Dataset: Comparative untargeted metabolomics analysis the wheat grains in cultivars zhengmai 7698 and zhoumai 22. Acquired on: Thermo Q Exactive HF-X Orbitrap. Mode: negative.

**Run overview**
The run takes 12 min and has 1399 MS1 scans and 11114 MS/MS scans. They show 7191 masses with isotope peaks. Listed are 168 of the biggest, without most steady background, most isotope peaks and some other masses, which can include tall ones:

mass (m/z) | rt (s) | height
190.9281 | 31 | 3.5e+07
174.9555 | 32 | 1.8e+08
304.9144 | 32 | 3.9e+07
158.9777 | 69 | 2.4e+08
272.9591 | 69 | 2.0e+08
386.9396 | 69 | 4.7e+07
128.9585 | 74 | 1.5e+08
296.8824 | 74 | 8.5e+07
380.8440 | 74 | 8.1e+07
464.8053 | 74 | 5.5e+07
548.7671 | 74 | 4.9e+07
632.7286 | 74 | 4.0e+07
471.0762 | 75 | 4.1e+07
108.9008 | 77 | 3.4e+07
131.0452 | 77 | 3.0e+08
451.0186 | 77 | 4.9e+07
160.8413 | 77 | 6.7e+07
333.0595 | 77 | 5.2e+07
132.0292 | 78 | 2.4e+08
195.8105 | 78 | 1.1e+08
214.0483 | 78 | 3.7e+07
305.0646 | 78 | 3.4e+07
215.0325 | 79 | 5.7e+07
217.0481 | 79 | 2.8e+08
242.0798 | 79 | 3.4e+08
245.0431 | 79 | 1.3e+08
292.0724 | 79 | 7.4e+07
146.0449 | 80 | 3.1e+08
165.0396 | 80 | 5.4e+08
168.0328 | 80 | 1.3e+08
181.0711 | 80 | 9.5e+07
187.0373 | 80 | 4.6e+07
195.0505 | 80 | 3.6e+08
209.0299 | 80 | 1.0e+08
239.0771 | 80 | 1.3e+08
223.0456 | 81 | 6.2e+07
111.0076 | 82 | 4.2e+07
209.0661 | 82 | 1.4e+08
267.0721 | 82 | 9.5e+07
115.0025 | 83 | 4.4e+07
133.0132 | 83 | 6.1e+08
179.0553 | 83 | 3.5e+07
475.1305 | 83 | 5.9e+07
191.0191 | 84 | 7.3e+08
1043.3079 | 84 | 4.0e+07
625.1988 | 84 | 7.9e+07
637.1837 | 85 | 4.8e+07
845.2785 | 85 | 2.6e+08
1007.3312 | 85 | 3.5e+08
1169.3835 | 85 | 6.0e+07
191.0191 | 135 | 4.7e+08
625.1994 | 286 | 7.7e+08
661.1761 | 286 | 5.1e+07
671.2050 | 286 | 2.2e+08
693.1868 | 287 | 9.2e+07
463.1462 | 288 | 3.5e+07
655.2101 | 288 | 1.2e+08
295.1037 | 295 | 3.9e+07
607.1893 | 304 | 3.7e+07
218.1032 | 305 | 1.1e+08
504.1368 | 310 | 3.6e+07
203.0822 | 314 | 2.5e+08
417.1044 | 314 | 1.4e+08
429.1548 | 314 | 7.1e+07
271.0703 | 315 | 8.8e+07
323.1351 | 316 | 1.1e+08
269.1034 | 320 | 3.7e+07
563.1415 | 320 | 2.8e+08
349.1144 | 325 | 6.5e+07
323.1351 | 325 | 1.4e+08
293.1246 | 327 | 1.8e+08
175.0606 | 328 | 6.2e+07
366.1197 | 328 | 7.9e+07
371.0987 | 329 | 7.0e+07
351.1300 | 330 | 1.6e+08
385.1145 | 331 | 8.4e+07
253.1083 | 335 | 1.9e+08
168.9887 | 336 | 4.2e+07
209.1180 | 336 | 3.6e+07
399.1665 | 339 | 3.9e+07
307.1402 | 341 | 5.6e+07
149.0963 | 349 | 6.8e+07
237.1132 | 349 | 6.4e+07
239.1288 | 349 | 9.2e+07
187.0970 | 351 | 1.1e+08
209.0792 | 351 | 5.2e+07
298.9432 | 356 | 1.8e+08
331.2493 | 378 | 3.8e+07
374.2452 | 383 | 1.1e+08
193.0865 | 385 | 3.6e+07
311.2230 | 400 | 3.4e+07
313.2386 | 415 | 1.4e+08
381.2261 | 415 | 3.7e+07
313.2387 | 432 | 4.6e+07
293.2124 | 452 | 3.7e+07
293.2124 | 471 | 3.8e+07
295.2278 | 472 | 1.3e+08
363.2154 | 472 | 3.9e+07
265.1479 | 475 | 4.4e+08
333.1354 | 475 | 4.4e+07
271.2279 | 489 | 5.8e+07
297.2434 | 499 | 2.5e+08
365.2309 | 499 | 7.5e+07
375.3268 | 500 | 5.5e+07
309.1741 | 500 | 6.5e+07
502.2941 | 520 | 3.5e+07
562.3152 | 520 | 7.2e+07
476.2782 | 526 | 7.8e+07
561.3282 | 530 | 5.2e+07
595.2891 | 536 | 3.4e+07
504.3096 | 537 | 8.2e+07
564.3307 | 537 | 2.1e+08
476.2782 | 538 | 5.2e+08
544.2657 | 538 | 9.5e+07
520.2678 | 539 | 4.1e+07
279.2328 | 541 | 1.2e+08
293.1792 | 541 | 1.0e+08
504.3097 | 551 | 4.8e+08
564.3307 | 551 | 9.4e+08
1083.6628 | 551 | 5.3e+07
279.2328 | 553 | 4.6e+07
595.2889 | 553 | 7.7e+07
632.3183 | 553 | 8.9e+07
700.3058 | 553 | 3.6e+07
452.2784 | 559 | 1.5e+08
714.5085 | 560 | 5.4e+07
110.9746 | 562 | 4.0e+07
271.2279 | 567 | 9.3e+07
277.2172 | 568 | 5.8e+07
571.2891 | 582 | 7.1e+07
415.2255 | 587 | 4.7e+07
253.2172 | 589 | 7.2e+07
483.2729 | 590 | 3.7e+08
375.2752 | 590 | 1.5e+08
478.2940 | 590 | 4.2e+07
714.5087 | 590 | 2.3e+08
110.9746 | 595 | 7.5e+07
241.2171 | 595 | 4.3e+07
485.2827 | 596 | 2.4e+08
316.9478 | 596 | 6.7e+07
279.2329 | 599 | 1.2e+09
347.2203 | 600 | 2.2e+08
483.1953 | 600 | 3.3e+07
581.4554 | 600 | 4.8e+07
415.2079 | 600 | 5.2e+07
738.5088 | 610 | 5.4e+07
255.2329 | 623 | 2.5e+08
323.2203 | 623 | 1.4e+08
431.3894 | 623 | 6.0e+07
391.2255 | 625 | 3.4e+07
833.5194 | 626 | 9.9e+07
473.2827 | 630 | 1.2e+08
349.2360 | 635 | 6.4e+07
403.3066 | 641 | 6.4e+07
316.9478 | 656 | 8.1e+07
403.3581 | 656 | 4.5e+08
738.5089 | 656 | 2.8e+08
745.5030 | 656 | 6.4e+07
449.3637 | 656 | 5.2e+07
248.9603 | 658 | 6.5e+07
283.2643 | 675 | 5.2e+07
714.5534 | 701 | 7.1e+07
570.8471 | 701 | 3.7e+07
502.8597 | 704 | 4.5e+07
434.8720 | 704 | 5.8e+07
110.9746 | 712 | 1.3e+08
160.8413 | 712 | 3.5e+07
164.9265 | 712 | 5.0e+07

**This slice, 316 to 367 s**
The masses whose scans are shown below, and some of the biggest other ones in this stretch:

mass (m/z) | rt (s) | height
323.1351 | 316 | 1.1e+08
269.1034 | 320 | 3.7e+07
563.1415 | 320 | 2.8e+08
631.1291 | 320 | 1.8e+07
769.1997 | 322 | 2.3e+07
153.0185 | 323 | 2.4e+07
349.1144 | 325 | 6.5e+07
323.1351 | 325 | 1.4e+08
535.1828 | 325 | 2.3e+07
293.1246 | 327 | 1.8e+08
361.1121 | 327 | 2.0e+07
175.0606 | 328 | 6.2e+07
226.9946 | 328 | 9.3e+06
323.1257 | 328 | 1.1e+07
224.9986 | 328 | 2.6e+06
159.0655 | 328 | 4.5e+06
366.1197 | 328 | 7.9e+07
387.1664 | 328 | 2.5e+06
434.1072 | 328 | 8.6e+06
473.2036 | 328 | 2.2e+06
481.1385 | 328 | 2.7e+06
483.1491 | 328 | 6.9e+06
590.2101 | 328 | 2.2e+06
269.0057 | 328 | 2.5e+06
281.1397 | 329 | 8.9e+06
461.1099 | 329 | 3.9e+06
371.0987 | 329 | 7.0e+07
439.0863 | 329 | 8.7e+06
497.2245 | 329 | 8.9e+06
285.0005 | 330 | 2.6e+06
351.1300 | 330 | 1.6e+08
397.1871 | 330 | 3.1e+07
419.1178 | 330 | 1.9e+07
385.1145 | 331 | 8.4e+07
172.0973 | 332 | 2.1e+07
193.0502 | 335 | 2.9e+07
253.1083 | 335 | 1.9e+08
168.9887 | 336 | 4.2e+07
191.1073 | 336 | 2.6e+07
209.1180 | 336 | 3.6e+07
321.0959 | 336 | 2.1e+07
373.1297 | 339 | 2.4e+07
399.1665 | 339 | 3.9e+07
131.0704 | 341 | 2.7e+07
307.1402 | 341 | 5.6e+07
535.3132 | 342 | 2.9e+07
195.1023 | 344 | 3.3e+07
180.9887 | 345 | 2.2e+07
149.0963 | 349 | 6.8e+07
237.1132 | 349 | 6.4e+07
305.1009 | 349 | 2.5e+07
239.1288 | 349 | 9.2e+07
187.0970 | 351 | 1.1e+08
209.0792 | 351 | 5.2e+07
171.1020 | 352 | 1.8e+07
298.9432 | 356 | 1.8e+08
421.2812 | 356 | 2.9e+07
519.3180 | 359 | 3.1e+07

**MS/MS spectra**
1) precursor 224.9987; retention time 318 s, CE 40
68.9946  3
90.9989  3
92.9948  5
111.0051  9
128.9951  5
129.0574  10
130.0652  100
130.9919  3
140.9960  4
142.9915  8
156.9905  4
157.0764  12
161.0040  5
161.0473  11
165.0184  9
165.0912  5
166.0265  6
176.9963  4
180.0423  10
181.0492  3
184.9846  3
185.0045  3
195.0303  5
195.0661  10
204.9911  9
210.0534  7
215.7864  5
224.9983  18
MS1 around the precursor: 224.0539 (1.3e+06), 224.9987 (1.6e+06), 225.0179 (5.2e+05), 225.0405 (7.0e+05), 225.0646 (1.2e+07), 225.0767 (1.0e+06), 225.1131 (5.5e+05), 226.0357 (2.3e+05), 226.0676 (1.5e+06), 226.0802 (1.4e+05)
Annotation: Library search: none. Formula: undetermined. The spectrum may be mixed.

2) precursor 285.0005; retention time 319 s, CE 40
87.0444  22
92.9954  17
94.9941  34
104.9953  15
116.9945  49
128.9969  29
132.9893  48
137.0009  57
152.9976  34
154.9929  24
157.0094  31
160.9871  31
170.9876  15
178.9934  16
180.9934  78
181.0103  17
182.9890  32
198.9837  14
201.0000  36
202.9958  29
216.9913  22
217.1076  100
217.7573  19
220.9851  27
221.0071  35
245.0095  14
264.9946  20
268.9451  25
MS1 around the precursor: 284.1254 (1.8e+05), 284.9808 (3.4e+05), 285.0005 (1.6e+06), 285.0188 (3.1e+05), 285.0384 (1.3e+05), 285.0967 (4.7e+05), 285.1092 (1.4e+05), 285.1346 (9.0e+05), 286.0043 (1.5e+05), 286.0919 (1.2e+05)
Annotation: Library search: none. Formula: undetermined. The spectrum may be mixed.

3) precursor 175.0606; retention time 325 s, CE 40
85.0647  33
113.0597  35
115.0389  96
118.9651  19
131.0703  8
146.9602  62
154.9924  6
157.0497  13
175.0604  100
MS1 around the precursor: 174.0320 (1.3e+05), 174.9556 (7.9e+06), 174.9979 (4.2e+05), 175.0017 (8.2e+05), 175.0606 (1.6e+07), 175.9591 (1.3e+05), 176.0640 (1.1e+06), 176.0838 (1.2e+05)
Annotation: The ion is C7H11O5-. Confidence 1.00.
Peaks: m/z 85.0647 C5H9O- (loss of C2H2O4) | m/z 113.0597 C6H9O2- (loss of CH2O3) | m/z 115.0389 C5H7O3- (loss of C2H4O2) | m/z 131.0703 C6H11O3- (loss of CO2) | m/z 157.0497 C7H9O4- (loss of H2O) | m/z 175.0604 C7H11O5- precursor

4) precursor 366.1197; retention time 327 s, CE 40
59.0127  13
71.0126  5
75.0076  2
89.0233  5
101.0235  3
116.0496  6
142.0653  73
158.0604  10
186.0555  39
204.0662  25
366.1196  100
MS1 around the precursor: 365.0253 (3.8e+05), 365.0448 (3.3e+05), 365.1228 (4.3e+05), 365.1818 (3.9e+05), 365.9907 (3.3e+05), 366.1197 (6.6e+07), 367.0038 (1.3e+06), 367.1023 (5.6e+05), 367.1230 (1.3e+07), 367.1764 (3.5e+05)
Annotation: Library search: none. Formula: undetermined. Losses from the precursor: C6H10O5 to 204.0662, C6H12O6 to 186.0555.

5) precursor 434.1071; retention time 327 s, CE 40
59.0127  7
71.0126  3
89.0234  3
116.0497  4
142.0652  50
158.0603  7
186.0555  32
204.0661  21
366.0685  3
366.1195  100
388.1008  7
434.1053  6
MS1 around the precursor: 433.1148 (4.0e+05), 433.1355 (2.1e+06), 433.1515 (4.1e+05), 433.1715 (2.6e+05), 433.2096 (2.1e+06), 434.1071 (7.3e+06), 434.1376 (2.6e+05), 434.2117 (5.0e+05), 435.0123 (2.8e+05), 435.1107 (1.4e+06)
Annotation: The ion is C18H21NNaO10-. Confidence 0.98. Class: Indoles and derivatives. Another ion of the same compound would help confirm this.
Peaks: m/z 59.0127 C2H3O2- | m/z 142.0652 C10H8N- | m/z 158.0603 C10H8NO- | m/z 186.0555 C11H8NO2- | m/z 204.0661 C11H10NO3- | m/z 434.1053 C18H21NNaO10- precursor

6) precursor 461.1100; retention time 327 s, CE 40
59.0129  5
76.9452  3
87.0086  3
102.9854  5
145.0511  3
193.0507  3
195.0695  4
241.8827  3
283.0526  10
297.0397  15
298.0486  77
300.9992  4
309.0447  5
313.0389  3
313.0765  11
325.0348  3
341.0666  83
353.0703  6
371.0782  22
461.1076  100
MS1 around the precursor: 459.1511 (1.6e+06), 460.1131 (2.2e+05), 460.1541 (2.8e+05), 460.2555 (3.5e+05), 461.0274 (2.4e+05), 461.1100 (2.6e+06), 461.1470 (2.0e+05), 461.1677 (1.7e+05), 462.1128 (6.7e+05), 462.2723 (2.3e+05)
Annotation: Best ion formula, uncertain: C22H21O11-. This scan alone may not settle the call.

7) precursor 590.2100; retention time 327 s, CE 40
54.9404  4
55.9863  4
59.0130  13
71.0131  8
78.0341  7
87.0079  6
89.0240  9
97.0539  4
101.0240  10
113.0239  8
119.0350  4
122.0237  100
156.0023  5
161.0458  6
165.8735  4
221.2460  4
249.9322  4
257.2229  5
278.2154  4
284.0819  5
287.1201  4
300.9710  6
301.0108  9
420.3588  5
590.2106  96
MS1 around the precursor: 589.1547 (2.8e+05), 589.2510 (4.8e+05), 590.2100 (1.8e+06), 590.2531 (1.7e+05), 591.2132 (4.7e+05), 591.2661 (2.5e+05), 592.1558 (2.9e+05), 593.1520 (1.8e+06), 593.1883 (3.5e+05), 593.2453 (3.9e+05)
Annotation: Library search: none. Formula: undetermined.

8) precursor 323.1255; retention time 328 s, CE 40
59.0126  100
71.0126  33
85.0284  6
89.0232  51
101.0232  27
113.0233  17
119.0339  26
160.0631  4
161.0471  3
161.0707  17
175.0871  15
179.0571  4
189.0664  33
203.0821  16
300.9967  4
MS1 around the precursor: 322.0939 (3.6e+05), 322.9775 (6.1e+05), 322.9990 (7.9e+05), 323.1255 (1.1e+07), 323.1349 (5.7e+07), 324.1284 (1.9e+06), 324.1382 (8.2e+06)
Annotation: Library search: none. Formula candidates: C15H19N2O6- 0.74. If right, neutral C15H20N2O6, [M-H]-. Assuming C15H19N2O6-: fragment formulas: 203.0821 C11H11N2O2-, 189.0664 C10H9N2O2-, 175.0871 C10H11N2O-, 161.0707 C9H9N2O-, 119.0339 C4H7O4-, 113.0233 C5H5O3-, 101.0232 C4H5O3-, 89.0232 C3H5O3-, 85.0284 C4H5O2-, 71.0126 C3H3O2-, 59.0126 C2H3O2-. The spectrum may be mixed.

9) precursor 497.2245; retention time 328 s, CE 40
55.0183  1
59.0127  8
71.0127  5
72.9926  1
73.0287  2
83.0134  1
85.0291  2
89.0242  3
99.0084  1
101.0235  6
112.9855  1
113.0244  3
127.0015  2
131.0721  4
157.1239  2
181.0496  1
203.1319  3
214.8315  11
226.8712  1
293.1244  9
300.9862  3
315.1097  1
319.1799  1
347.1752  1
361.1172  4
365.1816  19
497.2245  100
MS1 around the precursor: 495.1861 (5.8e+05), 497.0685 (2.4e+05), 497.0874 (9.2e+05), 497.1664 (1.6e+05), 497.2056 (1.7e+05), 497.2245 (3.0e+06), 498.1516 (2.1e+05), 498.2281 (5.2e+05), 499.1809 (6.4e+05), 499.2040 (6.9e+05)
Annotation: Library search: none. Formula: undetermined.

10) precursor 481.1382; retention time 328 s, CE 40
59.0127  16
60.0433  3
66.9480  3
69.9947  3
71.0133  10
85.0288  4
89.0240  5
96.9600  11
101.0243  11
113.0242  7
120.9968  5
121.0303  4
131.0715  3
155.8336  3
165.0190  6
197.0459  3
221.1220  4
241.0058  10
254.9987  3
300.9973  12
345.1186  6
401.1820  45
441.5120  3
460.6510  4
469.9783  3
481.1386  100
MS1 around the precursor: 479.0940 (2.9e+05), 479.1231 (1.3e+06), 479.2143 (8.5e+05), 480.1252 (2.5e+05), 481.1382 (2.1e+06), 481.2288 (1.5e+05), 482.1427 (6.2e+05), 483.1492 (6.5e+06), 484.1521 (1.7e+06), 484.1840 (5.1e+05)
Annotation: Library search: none. Formula: undetermined.

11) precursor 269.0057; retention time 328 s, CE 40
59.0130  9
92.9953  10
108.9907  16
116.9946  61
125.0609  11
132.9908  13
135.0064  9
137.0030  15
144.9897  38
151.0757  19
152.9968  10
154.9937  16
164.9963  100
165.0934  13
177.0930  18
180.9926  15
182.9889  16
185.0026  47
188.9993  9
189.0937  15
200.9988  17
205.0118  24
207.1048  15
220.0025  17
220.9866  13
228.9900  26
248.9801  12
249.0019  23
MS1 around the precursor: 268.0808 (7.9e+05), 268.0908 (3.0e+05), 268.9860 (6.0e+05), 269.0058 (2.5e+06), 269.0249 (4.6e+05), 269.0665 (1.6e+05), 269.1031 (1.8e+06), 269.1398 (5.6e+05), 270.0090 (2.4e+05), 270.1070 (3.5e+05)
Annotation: Best ion formula, uncertain: C7H4F7O3-. The spectrum may be mixed.

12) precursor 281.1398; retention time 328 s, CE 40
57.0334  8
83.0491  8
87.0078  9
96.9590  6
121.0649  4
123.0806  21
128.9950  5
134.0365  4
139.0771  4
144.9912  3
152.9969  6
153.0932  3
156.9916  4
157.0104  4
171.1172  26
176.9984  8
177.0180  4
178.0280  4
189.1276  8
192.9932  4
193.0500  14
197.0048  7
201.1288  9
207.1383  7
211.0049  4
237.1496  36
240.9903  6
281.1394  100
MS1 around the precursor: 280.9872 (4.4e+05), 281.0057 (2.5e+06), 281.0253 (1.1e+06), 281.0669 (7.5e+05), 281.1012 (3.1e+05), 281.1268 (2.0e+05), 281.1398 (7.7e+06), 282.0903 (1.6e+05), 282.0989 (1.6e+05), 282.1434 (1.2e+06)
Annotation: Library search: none. Formula: undetermined. Losses from the precursor: C2H2O3 to 207.1383.

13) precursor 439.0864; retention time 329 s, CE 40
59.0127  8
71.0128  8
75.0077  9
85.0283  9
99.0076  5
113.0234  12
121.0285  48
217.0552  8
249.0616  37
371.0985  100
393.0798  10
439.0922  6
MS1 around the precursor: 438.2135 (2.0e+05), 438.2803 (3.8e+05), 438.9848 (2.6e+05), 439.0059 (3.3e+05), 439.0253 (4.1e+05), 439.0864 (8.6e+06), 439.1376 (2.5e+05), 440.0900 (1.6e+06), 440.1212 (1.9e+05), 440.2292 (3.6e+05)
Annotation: The ion is C17H20NaO12-. Another ion of the same compound would help confirm this.

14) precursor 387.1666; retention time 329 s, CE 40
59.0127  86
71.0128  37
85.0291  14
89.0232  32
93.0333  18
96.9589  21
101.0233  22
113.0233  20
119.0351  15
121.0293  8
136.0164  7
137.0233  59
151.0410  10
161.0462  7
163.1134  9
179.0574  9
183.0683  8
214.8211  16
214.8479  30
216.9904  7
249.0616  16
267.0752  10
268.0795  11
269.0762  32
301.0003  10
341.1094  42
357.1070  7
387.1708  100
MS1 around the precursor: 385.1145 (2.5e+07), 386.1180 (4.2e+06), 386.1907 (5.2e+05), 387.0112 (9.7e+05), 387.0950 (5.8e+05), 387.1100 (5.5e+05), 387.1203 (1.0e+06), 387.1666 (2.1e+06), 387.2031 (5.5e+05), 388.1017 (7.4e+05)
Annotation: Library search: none. Formula: undetermined. The spectrum may be mixed.

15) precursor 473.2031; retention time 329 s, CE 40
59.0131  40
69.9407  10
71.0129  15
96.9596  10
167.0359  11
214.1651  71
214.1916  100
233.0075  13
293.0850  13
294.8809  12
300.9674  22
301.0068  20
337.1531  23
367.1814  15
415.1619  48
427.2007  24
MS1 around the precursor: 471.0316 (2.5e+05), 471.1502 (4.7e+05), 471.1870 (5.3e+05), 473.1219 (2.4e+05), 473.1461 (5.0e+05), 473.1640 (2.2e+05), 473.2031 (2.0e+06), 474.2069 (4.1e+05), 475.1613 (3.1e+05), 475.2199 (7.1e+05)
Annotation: Best ion formula, uncertain: C22H33O11-.

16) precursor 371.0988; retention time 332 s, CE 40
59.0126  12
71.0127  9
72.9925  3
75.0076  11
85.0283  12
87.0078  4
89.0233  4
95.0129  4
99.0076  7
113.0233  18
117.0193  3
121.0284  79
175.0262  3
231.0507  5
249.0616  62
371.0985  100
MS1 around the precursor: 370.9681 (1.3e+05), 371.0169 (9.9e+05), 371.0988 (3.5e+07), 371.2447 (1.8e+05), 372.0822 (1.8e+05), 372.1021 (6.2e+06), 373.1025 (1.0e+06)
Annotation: Level 2: 6-(3-benzoyloxy-2-hydroxypropoxy)-3,4,5-trihydroxyoxane-2-carboxylic acid | C16H20O10 | [M-H]- | O=C(OCC(O)COC1OC(C(=O)O)C(O)C(O)C1O)c1ccccc1 A positional isomer or stereoisomer could give the same spectrum.
Peaks: m/z 59.0126 C2H3O2- | m/z 71.0127 C3H3O2- | m/z 72.9925 C2HO3- | m/z 75.0076 C2H3O3- | m/z 85.0283 C4H5O2- | m/z 87.0078 C3H3O3- | m/z 89.0233 C3H5O3- | m/z 95.0129 C5H3O2- | m/z 99.0076 C4H3O3- | m/z 113.0233 C5H5O3- | m/z 117.0193 C4H5O4- | m/z 121.0284 C7H5O2- | m/z 371.0985 C16H19O10- precursor

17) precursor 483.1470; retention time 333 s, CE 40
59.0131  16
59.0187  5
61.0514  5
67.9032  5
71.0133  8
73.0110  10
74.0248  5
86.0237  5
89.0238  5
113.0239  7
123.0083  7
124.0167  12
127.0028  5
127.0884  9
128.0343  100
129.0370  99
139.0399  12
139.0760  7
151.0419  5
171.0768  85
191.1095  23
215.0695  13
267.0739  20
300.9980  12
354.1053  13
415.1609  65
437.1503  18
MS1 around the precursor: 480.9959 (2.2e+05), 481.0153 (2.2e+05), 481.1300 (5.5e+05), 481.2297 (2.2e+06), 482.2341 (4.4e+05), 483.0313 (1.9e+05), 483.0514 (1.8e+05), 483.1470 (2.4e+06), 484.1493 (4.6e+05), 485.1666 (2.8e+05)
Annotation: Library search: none. Formula: undetermined.

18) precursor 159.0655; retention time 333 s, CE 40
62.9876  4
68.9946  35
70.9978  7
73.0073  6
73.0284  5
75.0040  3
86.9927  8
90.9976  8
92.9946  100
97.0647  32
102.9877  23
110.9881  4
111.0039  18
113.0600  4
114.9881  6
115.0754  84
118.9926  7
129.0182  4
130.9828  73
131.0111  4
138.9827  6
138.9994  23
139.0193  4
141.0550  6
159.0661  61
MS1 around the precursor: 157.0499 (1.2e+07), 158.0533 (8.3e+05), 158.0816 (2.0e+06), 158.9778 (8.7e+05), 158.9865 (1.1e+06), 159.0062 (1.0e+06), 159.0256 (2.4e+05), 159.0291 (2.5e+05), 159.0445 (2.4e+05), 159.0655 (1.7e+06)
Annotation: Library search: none. Formula: undetermined. Losses from the precursor: CO2 to 115.0754. The spectrum may be mixed.

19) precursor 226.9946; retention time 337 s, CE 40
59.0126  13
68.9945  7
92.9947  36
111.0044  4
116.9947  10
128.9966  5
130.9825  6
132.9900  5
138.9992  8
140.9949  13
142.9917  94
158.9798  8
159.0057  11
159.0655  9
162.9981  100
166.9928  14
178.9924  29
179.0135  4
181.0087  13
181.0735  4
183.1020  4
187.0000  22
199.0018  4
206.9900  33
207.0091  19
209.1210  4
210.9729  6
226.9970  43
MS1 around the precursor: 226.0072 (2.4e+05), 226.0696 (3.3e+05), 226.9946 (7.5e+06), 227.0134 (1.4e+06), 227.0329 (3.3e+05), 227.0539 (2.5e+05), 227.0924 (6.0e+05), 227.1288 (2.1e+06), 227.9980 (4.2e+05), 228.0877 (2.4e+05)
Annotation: The ion is C5H2F7O2-. Confidence 0.97.
Peaks: m/z 68.9945 CF3- | m/z 92.9947 C3F3- | m/z 116.9947 C5F3- | m/z 128.9966 C3HF4O- (loss of C2HF3O) | m/z 132.9900 C2HF4O2- (loss of C3HF3) | m/z 140.9949 C4HF4O- (loss of CHF3O) | m/z 142.9917 C4F5- (loss of CH2F2O2) | m/z 162.9981 C4HF6- (loss of CHFO2) | m/z 166.9928 C3HF6O- (loss of C2HFO) | m/z 178.9924 C4HF6O- (loss of CHFO)

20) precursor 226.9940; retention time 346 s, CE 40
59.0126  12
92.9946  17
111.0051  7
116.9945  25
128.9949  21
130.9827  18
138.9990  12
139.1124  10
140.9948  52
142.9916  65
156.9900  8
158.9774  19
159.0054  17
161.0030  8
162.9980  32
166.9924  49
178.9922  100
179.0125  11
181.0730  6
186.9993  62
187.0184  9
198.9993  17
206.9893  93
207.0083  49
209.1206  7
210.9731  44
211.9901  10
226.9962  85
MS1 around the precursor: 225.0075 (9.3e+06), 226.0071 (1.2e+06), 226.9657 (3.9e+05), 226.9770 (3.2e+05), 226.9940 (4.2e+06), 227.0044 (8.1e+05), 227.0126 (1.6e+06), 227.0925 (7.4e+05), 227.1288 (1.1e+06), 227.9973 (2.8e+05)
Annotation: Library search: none. Formula: undetermined. The spectrum may be mixed.

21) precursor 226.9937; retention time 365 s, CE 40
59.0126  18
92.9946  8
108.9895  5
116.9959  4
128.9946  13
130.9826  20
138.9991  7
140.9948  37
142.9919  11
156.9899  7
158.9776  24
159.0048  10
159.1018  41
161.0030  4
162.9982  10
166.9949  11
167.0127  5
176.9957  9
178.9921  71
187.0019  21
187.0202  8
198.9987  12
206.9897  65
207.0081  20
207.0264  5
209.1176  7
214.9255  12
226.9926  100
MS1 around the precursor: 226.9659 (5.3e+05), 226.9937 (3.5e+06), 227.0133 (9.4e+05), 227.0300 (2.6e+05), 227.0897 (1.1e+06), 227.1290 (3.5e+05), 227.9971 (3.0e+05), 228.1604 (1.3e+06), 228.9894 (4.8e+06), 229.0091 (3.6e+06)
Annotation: Best ion formula, uncertain: C5H2F7O2-.

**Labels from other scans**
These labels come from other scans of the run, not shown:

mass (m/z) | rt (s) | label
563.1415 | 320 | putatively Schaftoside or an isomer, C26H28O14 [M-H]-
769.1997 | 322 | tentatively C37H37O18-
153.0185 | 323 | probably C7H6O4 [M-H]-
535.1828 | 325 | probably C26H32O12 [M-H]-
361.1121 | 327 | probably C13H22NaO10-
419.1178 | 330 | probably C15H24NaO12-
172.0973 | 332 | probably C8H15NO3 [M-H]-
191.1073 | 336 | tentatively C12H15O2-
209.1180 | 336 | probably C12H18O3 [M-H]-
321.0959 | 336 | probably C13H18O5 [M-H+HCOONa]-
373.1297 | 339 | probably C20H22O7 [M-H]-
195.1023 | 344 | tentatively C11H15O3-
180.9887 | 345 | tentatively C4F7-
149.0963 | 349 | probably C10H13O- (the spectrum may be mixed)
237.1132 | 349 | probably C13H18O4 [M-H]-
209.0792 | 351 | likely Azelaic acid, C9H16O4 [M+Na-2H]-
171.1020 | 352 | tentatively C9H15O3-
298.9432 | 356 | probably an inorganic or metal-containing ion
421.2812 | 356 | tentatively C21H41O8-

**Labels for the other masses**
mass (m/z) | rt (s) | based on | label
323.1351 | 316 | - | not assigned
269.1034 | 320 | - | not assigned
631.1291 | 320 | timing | probably [M-H+HCOONa]- of the molecule that gives 563.1415 (putatively Schaftoside or an isomer)
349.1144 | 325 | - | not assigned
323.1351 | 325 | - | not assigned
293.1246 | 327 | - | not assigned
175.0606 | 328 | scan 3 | C7H11O5-
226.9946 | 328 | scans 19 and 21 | C5H2F7O2-
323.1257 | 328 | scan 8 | not assigned
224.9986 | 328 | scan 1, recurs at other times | not assigned (perhaps background, or a peak's tail)
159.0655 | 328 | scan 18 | not assigned
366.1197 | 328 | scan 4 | not assigned
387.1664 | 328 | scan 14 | not assigned
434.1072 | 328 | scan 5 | probably C18H21NNaO10-
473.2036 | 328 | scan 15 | tentatively C22H33O11-
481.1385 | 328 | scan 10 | not assigned
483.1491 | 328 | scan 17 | not assigned
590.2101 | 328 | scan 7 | not assigned
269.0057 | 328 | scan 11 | tentatively C7H4F7O3- (the spectrum may be mixed)
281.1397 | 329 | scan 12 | not assigned
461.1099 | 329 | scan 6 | tentatively C22H21O11-
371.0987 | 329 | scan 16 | putatively 6-(3-benzoyloxy-2-hydroxypropoxy)-3,4,5-trihydroxyoxane-2-carboxylic acid or an isomer, C16H20O10 [M-H]-
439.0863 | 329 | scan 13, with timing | probably [M-H+HCOONa]- of the molecule that gives 371.0987 (C16H20O10)
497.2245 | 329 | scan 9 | not assigned
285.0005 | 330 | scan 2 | not assigned
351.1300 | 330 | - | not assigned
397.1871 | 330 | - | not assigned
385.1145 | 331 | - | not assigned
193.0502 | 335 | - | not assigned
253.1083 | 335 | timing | probably [M-H]- of the molecule that gives 321.0959 (C13H18O5)
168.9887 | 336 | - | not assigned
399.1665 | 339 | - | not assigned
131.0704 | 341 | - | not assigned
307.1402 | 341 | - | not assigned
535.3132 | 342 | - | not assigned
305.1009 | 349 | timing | probably [M-H+HCOONa]- of the molecule that gives 237.1132 (C13H18O4)
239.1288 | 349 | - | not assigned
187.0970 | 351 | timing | probably [M-H]- of the molecule that gives 209.0792 (likely Azelaic acid)
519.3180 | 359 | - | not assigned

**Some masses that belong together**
- At 320 s, 2 masses probably come from one molecule, putatively Schaftoside or an isomer (C26H28O14): 563.1415 [M-H]- and 631.1291 [M-H+HCOONa]-.
- At 329 s, 2 masses probably come from one molecule, putatively 6-(3-benzoyloxy-2-hydroxypropoxy)-3,4,5-trihydroxyoxane-2-carboxylic acid or an isomer (C16H20O10): 371.0987 [M-H]- and 439.0863 [M-H+HCOONa]-.
- At 336 s, 2 masses probably come from one molecule, C13H18O5: 321.0959 [M-H+HCOONa]- and 253.1083 [M-H]-.
- At 349 s, 2 masses probably come from one molecule, C13H18O4: 237.1132 [M-H]- and 305.1009 [M-H+HCOONa]-.
- At 351 s, 2 masses probably come from one molecule, likely Azelaic acid (C9H16O4): 209.0792 [M+Na-2H]- and 187.0970 [M-H]-.